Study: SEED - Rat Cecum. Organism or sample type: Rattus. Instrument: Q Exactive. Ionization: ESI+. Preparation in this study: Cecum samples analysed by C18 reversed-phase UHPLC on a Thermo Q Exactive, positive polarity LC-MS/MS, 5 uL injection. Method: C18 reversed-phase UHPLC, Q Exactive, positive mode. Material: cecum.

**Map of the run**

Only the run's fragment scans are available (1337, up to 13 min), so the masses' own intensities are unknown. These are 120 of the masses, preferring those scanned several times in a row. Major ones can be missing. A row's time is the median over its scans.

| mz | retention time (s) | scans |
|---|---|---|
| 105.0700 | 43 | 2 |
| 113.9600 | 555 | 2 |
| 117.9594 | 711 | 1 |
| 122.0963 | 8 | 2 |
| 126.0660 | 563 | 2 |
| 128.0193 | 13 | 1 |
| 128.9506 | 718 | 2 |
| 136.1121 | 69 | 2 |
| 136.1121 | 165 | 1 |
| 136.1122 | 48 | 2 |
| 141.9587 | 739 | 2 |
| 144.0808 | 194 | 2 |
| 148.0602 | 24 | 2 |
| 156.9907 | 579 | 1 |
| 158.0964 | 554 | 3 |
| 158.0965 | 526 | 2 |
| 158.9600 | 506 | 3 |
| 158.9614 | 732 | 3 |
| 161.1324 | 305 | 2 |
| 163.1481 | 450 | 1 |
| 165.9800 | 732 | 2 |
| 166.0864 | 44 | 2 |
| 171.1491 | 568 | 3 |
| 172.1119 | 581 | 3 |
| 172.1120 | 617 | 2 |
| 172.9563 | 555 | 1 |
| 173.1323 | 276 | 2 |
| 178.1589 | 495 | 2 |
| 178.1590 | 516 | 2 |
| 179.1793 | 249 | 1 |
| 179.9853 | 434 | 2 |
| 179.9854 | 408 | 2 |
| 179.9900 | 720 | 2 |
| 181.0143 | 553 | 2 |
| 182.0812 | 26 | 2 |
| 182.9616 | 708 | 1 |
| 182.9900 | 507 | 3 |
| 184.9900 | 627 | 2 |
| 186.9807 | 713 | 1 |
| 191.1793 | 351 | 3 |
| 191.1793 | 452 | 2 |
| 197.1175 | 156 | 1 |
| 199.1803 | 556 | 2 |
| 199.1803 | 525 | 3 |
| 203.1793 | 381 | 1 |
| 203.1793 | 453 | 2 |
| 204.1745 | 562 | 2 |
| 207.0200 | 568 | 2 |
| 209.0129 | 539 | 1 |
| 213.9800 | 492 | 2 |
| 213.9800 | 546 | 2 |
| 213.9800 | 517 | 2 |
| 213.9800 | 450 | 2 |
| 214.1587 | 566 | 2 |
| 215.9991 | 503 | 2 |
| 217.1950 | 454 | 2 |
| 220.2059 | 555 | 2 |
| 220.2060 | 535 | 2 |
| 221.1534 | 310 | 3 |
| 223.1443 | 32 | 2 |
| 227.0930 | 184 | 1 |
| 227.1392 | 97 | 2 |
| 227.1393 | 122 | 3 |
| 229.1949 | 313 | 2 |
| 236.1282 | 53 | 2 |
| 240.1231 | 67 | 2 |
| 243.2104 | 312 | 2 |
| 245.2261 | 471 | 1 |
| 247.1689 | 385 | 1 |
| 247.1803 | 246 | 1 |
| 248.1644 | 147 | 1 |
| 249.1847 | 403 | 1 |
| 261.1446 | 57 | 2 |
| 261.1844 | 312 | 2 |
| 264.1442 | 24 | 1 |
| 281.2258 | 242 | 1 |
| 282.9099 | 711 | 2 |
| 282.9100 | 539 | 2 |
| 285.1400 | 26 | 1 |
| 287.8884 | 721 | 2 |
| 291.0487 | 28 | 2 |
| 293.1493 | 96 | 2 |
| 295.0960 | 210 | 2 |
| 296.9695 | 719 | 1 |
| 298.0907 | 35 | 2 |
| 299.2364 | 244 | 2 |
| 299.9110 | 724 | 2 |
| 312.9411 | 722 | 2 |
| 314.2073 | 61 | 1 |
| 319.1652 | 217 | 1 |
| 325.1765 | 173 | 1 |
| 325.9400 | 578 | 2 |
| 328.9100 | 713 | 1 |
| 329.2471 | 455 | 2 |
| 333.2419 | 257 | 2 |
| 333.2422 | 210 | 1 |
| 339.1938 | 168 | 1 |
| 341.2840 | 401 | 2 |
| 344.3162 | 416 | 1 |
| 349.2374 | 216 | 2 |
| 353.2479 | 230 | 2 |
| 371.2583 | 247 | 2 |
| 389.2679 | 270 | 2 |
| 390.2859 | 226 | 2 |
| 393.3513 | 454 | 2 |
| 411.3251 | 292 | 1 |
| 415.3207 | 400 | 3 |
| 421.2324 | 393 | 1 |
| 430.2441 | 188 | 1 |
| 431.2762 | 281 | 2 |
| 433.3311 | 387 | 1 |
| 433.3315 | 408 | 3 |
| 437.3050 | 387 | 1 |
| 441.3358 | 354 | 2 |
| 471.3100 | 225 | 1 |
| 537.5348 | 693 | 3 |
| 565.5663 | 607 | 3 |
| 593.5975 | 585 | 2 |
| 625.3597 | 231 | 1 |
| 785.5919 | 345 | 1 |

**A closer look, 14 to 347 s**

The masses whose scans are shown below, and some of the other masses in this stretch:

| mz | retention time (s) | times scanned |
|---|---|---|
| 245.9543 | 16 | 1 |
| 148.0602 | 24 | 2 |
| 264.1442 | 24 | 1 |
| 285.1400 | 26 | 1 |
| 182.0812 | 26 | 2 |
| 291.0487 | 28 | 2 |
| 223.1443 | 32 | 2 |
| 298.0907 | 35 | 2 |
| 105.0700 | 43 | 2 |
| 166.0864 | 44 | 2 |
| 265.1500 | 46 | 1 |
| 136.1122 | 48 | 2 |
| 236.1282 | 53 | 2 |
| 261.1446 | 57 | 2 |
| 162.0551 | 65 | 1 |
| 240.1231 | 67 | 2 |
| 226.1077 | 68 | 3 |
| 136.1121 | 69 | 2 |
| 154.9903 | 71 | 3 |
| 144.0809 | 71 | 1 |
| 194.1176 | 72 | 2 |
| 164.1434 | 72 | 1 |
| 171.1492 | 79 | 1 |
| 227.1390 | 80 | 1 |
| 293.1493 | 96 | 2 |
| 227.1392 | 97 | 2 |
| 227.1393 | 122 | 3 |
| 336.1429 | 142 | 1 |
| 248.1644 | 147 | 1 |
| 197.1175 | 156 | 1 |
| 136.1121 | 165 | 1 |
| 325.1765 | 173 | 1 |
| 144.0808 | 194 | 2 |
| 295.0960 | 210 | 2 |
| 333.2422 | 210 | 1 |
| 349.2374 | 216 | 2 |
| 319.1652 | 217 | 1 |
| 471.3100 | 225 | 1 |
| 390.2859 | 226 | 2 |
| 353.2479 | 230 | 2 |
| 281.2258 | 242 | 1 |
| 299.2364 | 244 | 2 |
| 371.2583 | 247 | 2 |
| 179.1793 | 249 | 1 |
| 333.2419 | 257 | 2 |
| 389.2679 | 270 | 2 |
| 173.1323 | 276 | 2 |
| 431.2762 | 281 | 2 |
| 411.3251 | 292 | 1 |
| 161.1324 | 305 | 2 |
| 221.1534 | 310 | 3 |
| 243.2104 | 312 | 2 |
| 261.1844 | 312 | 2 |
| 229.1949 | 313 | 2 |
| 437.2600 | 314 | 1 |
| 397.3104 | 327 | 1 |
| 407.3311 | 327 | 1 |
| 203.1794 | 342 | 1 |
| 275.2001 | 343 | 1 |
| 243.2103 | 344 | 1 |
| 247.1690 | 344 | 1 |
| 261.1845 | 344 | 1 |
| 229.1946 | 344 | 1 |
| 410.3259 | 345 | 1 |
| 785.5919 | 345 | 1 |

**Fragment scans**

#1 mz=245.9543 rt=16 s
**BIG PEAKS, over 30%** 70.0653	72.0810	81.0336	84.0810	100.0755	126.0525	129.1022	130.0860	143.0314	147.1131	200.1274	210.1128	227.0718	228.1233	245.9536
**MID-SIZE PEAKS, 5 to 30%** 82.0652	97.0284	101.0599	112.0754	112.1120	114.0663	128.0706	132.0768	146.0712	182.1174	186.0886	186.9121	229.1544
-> Formula: undetermined. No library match.

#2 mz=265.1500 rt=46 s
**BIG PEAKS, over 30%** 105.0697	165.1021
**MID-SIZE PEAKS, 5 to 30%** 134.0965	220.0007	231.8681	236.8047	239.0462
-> Low-mass fragments fit 134.0965 C9H12N+. Formula: undetermined. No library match.

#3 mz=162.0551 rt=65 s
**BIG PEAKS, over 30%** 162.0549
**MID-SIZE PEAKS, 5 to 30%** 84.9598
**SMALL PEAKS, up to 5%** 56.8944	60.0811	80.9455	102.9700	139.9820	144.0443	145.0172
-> Composition C9H8NO2+; not identified further.

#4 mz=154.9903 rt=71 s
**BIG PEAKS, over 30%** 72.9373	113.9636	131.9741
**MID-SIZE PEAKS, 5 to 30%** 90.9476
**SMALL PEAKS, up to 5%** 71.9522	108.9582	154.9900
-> Likely inorganic or metal-containing ion. Estimated probability 0.80.

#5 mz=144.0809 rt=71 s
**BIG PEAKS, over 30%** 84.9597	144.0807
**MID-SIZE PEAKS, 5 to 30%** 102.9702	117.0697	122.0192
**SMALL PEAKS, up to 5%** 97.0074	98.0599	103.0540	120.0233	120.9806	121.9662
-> Likely inorganic or metal-containing ion. A better scan would help confirm this. Estimated probability 0.78.

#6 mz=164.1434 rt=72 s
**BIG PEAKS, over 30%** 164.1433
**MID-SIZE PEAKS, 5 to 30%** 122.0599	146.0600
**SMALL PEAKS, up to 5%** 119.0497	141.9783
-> Best ion formula, uncertain: C11H18N+. A better scan would help confirm this.

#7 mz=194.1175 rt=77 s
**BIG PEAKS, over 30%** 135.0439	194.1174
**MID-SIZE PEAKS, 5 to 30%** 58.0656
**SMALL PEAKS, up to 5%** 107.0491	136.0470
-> Tentatively (4-carboxyphenyl)methyl-trimethylazanium, C[N+](C)(C)Cc1ccc(C(=O)O)cc1 (C11H16NO2, [M]+). Estimated probability 0.58.
Fragment ions:
  58.0656 C3H8N+ (C8H8O2 lost)
  107.0491 C7H7O+ (C4H9NO lost)
  135.0439 C8H7O2+ (C3H9N lost)
  194.1174 C11H16NO2+ precursor
Ranked candidates for C11H16NO2 [M]+:
  (4-carboxyphenyl)methyl-trimethylazanium, C[N+](C)(C)Cc1ccc(C(=O)O)cc1 (58%)
  (3-carboxyphenyl)methyl-trimethylazanium, C[N+](C)(C)Cc1cccc(C(=O)O)c1 (6%)
  other (36%)

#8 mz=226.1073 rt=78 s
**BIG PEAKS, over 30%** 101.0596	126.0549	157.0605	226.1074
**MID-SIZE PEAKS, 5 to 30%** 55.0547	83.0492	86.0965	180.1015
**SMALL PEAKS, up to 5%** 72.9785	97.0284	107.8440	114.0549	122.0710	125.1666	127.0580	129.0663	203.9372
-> Best ion formula, uncertain: C11H16NO4+. Estimated probability 0.63.
Fragment ions:
  55.0547 C4H7+ (C7H9NO4 lost)
  83.0492 C5H7O+ (C6H9NO3 lost)
  86.0965 C5H12N+ (C6H4O4 lost)
  97.0284 C5H5O2+ (C6H11NO2 lost)
  101.0596 C5H9O2+ (C6H7NO2 lost)
  126.0549 C6H8NO2+ (C5H8O2 lost)
  180.1015 C10H14NO2+ (CH2O2 lost)
  226.1074 C11H16NO4+ precursor
Ranked candidates for C11H15NO4 [M+H]+:
  5-(3-hydroxy-2-methyl-4-oxo-1-pyridinyl)pentanoic acid, Cc1c(O)c(=O)ccn1CCCCC(=O)O (35%)
  other (65%)

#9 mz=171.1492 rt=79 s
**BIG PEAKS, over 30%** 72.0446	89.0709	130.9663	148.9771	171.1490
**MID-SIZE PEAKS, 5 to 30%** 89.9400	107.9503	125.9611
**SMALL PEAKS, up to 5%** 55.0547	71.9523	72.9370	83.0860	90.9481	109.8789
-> Best ion formula, uncertain: C9H19N2O+. Some main peaks are unassigned, so the spectrum may be mixed.

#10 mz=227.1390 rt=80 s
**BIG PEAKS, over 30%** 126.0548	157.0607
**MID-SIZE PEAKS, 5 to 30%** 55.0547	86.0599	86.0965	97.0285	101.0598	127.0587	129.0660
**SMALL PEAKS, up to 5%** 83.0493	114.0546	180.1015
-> Tentatively pentobarbital, CCCC(C)C1(CC)C(=O)NC(=O)NC1=O (C11H18N2O3, [M+H]+). Estimated probability 0.61.
Fragment ions:
  55.0547 C4H7+ (C7H12N2O3 lost)
  86.0599 C4H8NO+ (C7H11NO2 lost)
  86.0965 C5H12N+ (C6H7NO3 lost)
  97.0285 C5H5O2+ (C6H14N2O lost)
  101.0598 C5H9O2+ (C6H10N2O lost)
  126.0548 C6H8NO2+ (C5H11NO lost)
  129.0660 C5H9N2O2+ (C6H10O lost)
  157.0607 C6H9N2O3+ (C5H10 lost)
Ranked candidates for C11H18N2O3 [M+H]+:
  pentobarbital, CCCC(C)C1(CC)C(=O)NC(=O)NC1=O (61%)
  Amobarbital, CCC1(CCC(C)C)C(=O)N=C(O)NC1=O (14%)
  5-ethyl-5-pentan-3-yl-1,3-diazinane-2,4,6-trione, CCC(CC)C1(CC)C(=O)NC(=O)NC1=O (8%)
  other (17%)

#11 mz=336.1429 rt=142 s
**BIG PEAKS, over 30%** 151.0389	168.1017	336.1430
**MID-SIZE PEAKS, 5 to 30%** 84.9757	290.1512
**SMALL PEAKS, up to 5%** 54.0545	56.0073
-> Candidate ion formulas, none certain: C17H22NO6+, score 0.28. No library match.

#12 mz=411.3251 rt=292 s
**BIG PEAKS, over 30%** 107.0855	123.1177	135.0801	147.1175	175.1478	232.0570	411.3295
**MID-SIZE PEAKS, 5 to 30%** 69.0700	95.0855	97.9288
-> Best ion formula, uncertain: C28H43O2+. Estimated probability 0.85.
Fragment ions:
  69.0700 C5H9+
  95.0855 C7H11+
  107.0855 C8H11+
  123.1177 C9H15+
  135.0801 C9H11O+
  147.1175 C11H15+
  175.1478 C13H19+
  411.3295 C28H43O2+ precursor
Ranked candidates:
  C=C(CCC(C)(O)C1CCC2C3CCC4=CC(=O)C=CC4(C)C3CCC21C)C(C)C as [M+H]+ (11%)
  4-carboxyzymosterol, CC(C)=CCCC(C)C1CCC2C3=C(CCC21C)C1(C)CCC(O)C(C(=O)O)C1CC3 as [M+H-H2O]+ (5%)
  C=C(CCC(=C)C1CC(O)C2C3=CCC4CC(=O)CCC4(C)C3CCC12C)C(C)C as [M+H]+ (5%)
  other (79%)

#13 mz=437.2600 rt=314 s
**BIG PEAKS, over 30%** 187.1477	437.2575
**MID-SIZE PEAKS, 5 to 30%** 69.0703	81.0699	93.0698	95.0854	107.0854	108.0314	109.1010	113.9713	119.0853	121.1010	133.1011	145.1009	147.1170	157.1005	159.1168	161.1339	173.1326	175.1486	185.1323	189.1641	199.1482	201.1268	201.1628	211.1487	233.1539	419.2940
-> Low-mass fragments fit 173.1326 C13H17+, 159.1168 C12H15+, 157.1005 C12H13+, 147.1170 C11H15+, 145.1009 C11H13+, 133.1011 C10H13+, 121.1010 C9H13+, 119.0853 C9H11+, 109.1010 C8H13+, 107.0854 C8H11+, 95.0854 C7H11+, 93.0698 C7H9+, 81.0699 C6H9+, 69.0703 C5H9+. Candidate ion formulas, none certain: C28H38O2P+, score 0.46; C18H37N4O8+, score 0.21. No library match.

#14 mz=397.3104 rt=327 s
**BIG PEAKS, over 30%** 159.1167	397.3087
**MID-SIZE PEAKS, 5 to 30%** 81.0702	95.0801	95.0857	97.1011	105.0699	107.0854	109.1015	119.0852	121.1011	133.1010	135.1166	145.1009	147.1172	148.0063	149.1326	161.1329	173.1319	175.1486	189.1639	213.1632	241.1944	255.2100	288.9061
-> Composition C27H41O2+; not identified further. Estimated probability 1.00.
Fragment ions:
  81.0702 C6H9+
  95.0857 C7H11+
  97.1011 C7H13+
  105.0699 C8H9+
  107.0854 C8H11+
  109.1015 C8H13+
  119.0852 C9H11+
  121.1011 C9H13+
  133.1010 C10H13+
  135.1166 C10H15+
  145.1009 C11H13+
  147.1172 C11H15+
  149.1326 C11H17+
  159.1167 C12H15+
  161.1329 C12H17+
  173.1319 C13H17+
  175.1486 C13H19+
  189.1639 C14H21+
  213.1632 C16H21+ (C11H20O2 lost)
  241.1944 C18H25+ (C9H16O2 lost)
  255.2100 C19H27+ (C8H14O2 lost)
  397.3087 C27H41O2+ precursor

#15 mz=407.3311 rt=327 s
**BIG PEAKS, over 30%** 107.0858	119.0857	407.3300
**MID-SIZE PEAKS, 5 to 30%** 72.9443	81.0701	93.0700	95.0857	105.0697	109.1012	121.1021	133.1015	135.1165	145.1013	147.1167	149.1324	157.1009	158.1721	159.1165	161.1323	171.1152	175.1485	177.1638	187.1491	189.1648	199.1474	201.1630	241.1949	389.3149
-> Composition C29H43O+; not identified further. Estimated probability 0.99.
Fragment ions:
  81.0701 C6H9+
  93.0700 C7H9+
  95.0857 C7H11+
  105.0697 C8H9+
  107.0858 C8H11+
  109.1012 C8H13+
  119.0857 C9H11+
  121.1021 C9H13+
  133.1015 C10H13+
  135.1165 C10H15+
  145.1013 C11H13+
  147.1167 C11H15+
  149.1324 C11H17+
  157.1009 C12H13+
  159.1165 C12H15+
  161.1323 C12H17+
  175.1485 C13H19+
  177.1638 C13H21+
  199.1474 C15H19+
  201.1630 C15H21+
  241.1949 C18H25+ (C11H18O lost)
  407.3300 C29H43O+ precursor

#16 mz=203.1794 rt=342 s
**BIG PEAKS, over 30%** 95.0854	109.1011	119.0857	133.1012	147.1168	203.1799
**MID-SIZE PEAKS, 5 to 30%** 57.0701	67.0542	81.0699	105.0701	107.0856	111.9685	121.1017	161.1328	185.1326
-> Composition C15H23+; not identified further. Estimated probability 1.00.
Fragment ions:
  57.0701 C4H9+ (C11H14 lost)
  67.0542 C5H7+ (C10H16 lost)
  81.0699 C6H9+ (C9H14 lost)
  95.0854 C7H11+ (C8H12 lost)
  105.0701 C8H9+ (C7H14 lost)
  107.0856 C8H11+ (C7H12 lost)
  109.1011 C8H13+ (C7H10 lost)
  119.0857 C9H11+ (C6H12 lost)
  121.1017 C9H13+ (C6H10 lost)
  133.1012 C10H13+ (C5H10 lost)
  147.1168 C11H15+ (C4H8 lost)
  161.1328 C12H17+ (C3H6 lost)
  203.1799 C15H23+ precursor

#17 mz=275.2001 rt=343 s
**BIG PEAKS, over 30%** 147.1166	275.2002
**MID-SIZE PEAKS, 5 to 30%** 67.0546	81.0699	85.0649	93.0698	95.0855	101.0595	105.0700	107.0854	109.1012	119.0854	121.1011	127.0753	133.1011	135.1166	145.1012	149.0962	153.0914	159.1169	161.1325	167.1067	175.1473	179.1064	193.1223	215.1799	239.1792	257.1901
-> Composition C18H27O2+; not identified further. Estimated probability 1.00.
Fragment ions:
  67.0546 C5H7+
  81.0699 C6H9+ (C12H18O2 lost)
  85.0649 C5H9O+ (C13H18O lost)
  93.0698 C7H9+ (C11H18O2 lost)
  95.0855 C7H11+ (C11H16O2 lost)
  101.0595 C5H9O2+ (C13H18 lost)
  105.0700 C8H9+ (C10H18O2 lost)
  107.0854 C8H11+ (C10H16O2 lost)
  109.1012 C8H13+ (C10H14O2 lost)
  119.0854 C9H11+ (C9H16O2 lost)
  121.1011 C9H13+ (C9H14O2 lost)
  127.0753 C7H11O2+ (C11H16 lost)
  133.1011 C10H13+ (C8H14O2 lost)
  135.1166 C10H15+ (C8H12O2 lost)
  145.1012 C11H13+ (C7H14O2 lost)
  147.1166 C11H15+ (C7H12O2 lost)
  149.0962 C10H13O+ (C8H14O lost)
  153.0914 C9H13O2+ (C9H14 lost)
  159.1169 C12H15+ (C6H12O2 lost)
  161.1325 C12H17+ (C6H10O2 lost)
  167.1067 C10H15O2+ (C8H12 lost)
  175.1473 C13H19+ (C5H8O2 lost)
  179.1064 C11H15O2+ (C7H12 lost)
  193.1223 C12H17O2+ (C6H10 lost)
  215.1799 C16H23+ (C2H4O2 lost)
  239.1792 C18H23+ (2 H2O lost)
  257.1901 C18H25O+ (H2O lost)
  275.2002 C18H27O2+ precursor

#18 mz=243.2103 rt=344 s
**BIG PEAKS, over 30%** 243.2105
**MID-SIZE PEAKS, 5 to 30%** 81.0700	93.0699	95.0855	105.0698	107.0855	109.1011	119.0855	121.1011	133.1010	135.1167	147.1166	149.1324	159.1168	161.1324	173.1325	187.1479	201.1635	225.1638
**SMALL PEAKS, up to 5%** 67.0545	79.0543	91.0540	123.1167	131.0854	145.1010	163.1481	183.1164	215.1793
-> Composition C18H27+; not identified further. Estimated probability 1.00.
Fragment ions:
  67.0545 C5H7+ (C13H20 lost)
  79.0543 C6H7+ (C12H20 lost)
  81.0700 C6H9+ (C12H18 lost)
  91.0540 C7H7+ (C11H20 lost)
  93.0699 C7H9+ (C11H18 lost)
  95.0855 C7H11+ (C11H16 lost)
  105.0698 C8H9+ (C10H18 lost)
  107.0855 C8H11+ (C10H16 lost)
  109.1011 C8H13+ (C10H14 lost)
  119.0855 C9H11+ (C9H16 lost)
  121.1011 C9H13+ (C9H14 lost)
  123.1167 C9H15+ (C9H12 lost)
  131.0854 C10H11+ (C8H16 lost)
  133.1010 C10H13+ (C8H14 lost)
  135.1167 C10H15+ (C8H12 lost)
  145.1010 C11H13+ (C7H14 lost)
  147.1166 C11H15+ (C7H12 lost)
  149.1324 C11H17+ (C7H10 lost)
  159.1168 C12H15+ (C6H12 lost)
  161.1324 C12H17+ (C6H10 lost)
  163.1481 C12H19+ (C6H8 lost)
  173.1325 C13H17+ (C5H10 lost)
  187.1479 C14H19+ (C4H8 lost)
  201.1635 C15H21+ (C3H6 lost)
  215.1793 C16H23+ (C2H4 lost)
  243.2105 C18H27+ precursor

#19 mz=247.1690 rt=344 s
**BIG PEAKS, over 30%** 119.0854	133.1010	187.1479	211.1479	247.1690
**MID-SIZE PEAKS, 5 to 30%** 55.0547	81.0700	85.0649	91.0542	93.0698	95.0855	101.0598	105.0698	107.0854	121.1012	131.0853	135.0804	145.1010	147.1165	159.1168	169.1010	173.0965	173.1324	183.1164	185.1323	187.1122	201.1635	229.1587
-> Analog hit: 7-methylidene-10-oxo-4-propan-2-ylundec-5-enoic acid | C=C(C=CC(CCC(=O)O)C(C)C)CCC(C)=O | [M+H-H2O]+ | delta +12.0000 | +C. That gives C16H23O2+. The link is tentative.
Fragment ions:
  55.0547 C4H7+ (C12H16O2 lost)
  81.0700 C6H9+ (C10H14O2 lost)
  85.0649 C5H9O+ (C11H14O lost)
  91.0542 C7H7+ (C9H16O2 lost)
  93.0698 C7H9+ (C9H14O2 lost)
  95.0855 C7H11+ (C9H12O2 lost)
  101.0598 C5H9O2+ (C11H14 lost)
  105.0698 C8H9+ (C8H14O2 lost)
  107.0854 C8H11+ (C8H12O2 lost)
  119.0854 C9H11+ (C7H12O2 lost)
  121.1012 C9H13+ (C7H10O2 lost)
  131.0853 C10H11+ (C6H12O2 lost)
  133.1010 C10H13+ (C6H10O2 lost)
  135.0804 C9H11O+ (C7H12O lost)
  145.1010 C11H13+ (C5H10O2 lost)
  147.1165 C11H15+ (C5H8O2 lost)
  159.1168 C12H15+ (C4H8O2 lost)
  169.1010 C13H13+
  173.0965 C12H13O+ (C4H10O lost)
  173.1324 C13H17+ (C3H6O2 lost)
  185.1323 C14H17+ (C2H6O2 lost)
  187.1122 C13H15O+ (C3H8O lost)
  187.1479 C14H19+ (C2H4O2 lost)
  211.1479 C16H19+ (2 H2O lost)
  229.1587 C16H21O+ (H2O lost)
  247.1690 C16H23O2+ precursor

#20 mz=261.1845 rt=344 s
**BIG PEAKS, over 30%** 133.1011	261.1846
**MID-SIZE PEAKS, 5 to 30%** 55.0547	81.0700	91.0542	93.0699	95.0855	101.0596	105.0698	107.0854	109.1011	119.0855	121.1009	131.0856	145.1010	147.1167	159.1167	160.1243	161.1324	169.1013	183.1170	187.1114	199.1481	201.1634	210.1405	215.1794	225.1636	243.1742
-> Composition C17H25O2+; not identified further. May be an in-source fragment. Estimated probability 1.00.
Fragment ions:
  55.0547 C4H7+
  81.0700 C6H9+ (C11H16O2 lost)
  91.0542 C7H7+ (C10H18O2 lost)
  93.0699 C7H9+ (C10H16O2 lost)
  95.0855 C7H11+ (C10H14O2 lost)
  101.0596 C5H9O2+ (C12H16 lost)
  105.0698 C8H9+ (C9H16O2 lost)
  107.0854 C8H11+ (C9H14O2 lost)
  109.1011 C8H13+ (C9H12O2 lost)
  119.0855 C9H11+ (C8H14O2 lost)
  121.1009 C9H13+ (C8H12O2 lost)
  131.0856 C10H11+ (C7H14O2 lost)
  133.1011 C10H13+ (C7H12O2 lost)
  145.1010 C11H13+ (C6H12O2 lost)
  147.1167 C11H15+ (C6H10O2 lost)
  159.1167 C12H15+ (C5H10O2 lost)
  160.1243 C12H16+•
  161.1324 C12H17+ (C5H8O2 lost)
  183.1170 C14H15+
  187.1114 C13H15O+ (C4H10O lost)
  199.1481 C15H19+ (C2H6O2 lost)
  201.1634 C15H21+ (C2H4O2 lost)
  210.1405 C16H18+•
  215.1794 C16H23+ (CH2O2 lost)
  225.1636 C17H21+ (2 H2O lost)
  243.1742 C17H23O+ (H2O lost)
  261.1846 C17H25O2+ precursor

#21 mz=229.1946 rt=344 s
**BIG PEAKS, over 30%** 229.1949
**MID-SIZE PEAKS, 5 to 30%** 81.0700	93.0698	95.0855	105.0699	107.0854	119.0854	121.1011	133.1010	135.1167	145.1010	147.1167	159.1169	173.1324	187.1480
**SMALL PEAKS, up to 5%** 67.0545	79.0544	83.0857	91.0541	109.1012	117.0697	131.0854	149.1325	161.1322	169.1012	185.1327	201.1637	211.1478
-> Composition C17H25+; not identified further. Estimated probability 0.99.
Fragment ions:
  67.0545 C5H7+ (C12H18 lost)
  79.0544 C6H7+ (C11H18 lost)
  81.0700 C6H9+ (C11H16 lost)
  83.0857 C6H11+ (C11H14 lost)
  91.0541 C7H7+ (C10H18 lost)
  93.0698 C7H9+ (C10H16 lost)
  95.0855 C7H11+ (C10H14 lost)
  105.0699 C8H9+ (C9H16 lost)
  107.0854 C8H11+ (C9H14 lost)
  109.1012 C8H13+ (C9H12 lost)
  117.0697 C9H9+ (C8H16 lost)
  119.0854 C9H11+ (C8H14 lost)
  121.1011 C9H13+ (C8H12 lost)
  131.0854 C10H11+ (C7H14 lost)
  133.1010 C10H13+ (C7H12 lost)
  135.1167 C10H15+ (C7H10 lost)
  145.1010 C11H13+ (C6H12 lost)
  147.1167 C11H15+ (C6H10 lost)
  149.1325 C11H17+ (C6H8 lost)
  159.1169 C12H15+ (C5H10 lost)
  161.1322 C12H17+ (C5H8 lost)
  173.1324 C13H17+ (C4H8 lost)
  185.1327 C14H17+ (C3H8 lost)
  187.1480 C14H19+ (C3H6 lost)
  201.1637 C15H21+ (C2H4 lost)
  229.1949 C17H25+ precursor

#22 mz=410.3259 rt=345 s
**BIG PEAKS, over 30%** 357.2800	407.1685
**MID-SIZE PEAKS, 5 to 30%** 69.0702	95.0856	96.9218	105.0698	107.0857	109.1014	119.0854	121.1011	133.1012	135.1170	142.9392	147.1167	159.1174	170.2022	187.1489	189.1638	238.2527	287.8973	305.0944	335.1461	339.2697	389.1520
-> Composition C24H44NO4+; not identified further. Estimated probability 0.98. Likely class: Steroids and steroid derivatives.
Fragment ions:
  69.0702 C5H9+
  95.0856 C7H11+
  105.0698 C8H9+
  107.0857 C8H11+
  109.1014 C8H13+
  119.0854 C9H11+
  121.1011 C9H13+
  133.1012 C10H13+
  135.1170 C10H15+
  147.1167 C11H15+
  159.1174 C12H15+
  187.1489 C14H19+
  189.1638 C14H21+
  238.2527 C16H32N+ (C8H12O4 lost)
  339.2697 C24H35O+
  357.2800 C24H37O2+ (2 H2O + NH3 lost)

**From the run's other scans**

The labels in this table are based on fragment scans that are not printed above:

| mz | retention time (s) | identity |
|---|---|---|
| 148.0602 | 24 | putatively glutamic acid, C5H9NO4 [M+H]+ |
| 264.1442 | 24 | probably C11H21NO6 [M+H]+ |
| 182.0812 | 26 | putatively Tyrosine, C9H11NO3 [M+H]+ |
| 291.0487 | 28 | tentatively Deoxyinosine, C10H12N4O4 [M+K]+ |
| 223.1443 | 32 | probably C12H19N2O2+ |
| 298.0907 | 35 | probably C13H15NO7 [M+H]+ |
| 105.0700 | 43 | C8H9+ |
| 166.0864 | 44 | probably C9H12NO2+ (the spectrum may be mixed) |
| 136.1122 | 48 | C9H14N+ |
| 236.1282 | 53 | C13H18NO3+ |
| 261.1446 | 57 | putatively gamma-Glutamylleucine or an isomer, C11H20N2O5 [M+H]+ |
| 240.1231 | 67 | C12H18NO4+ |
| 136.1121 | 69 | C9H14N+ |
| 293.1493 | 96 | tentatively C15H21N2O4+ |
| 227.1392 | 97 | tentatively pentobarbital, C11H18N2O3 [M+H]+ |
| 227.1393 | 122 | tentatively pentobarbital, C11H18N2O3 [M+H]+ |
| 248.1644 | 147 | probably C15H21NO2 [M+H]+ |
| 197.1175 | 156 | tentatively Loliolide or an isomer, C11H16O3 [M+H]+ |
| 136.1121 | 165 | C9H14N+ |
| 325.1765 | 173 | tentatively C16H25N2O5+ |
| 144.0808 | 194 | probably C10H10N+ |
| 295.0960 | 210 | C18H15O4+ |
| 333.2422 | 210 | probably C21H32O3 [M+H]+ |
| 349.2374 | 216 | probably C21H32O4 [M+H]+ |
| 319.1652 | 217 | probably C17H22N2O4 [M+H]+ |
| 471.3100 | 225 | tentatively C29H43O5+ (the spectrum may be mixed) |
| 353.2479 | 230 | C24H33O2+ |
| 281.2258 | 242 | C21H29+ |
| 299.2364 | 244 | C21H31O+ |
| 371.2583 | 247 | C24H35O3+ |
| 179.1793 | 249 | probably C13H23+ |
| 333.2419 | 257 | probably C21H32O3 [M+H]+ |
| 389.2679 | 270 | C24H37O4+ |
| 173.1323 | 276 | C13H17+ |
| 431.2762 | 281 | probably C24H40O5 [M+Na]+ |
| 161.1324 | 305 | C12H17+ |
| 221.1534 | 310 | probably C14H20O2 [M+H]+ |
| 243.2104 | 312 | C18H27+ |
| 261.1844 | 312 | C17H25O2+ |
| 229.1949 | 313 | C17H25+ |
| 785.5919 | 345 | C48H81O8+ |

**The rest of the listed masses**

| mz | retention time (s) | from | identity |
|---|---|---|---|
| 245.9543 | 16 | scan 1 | unknown |
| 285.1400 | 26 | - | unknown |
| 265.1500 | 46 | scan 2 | unknown |
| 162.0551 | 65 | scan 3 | probably C9H8NO2+ |
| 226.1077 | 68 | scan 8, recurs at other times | tentatively C11H16NO4+ (perhaps background, or a peak's tail) |
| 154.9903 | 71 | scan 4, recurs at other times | probably an inorganic or metal-containing ion (perhaps background, or a peak's tail) |
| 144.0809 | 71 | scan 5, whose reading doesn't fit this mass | unknown |
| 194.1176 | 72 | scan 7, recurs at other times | tentatively (4-carboxyphenyl)methyl-trimethylazanium, C11H16NO2 [M]+, usually a lab contaminant (perhaps background, or a peak's tail) |
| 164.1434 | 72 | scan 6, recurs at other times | tentatively C11H18N+ (perhaps background, or a peak's tail) |
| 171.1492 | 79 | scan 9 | tentatively C9H19N2O+ (the spectrum may be mixed) |
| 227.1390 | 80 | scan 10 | tentatively pentobarbital, C11H18N2O3 [M+H]+ |
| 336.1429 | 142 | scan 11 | unknown |
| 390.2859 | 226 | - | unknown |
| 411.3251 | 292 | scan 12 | tentatively C28H43O2+ |
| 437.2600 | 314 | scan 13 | unknown |
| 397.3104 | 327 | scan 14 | C27H41O2+ |
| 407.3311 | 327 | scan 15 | C29H43O+ |
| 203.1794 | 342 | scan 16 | C15H23+ |
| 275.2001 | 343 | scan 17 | C18H27O2+ |
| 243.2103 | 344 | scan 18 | C18H27+ |
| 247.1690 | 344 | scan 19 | C16H23O2+ |
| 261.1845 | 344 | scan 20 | C17H25O2+ |
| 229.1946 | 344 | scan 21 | C17H25+ |
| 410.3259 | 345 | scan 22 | C24H44NO4+ |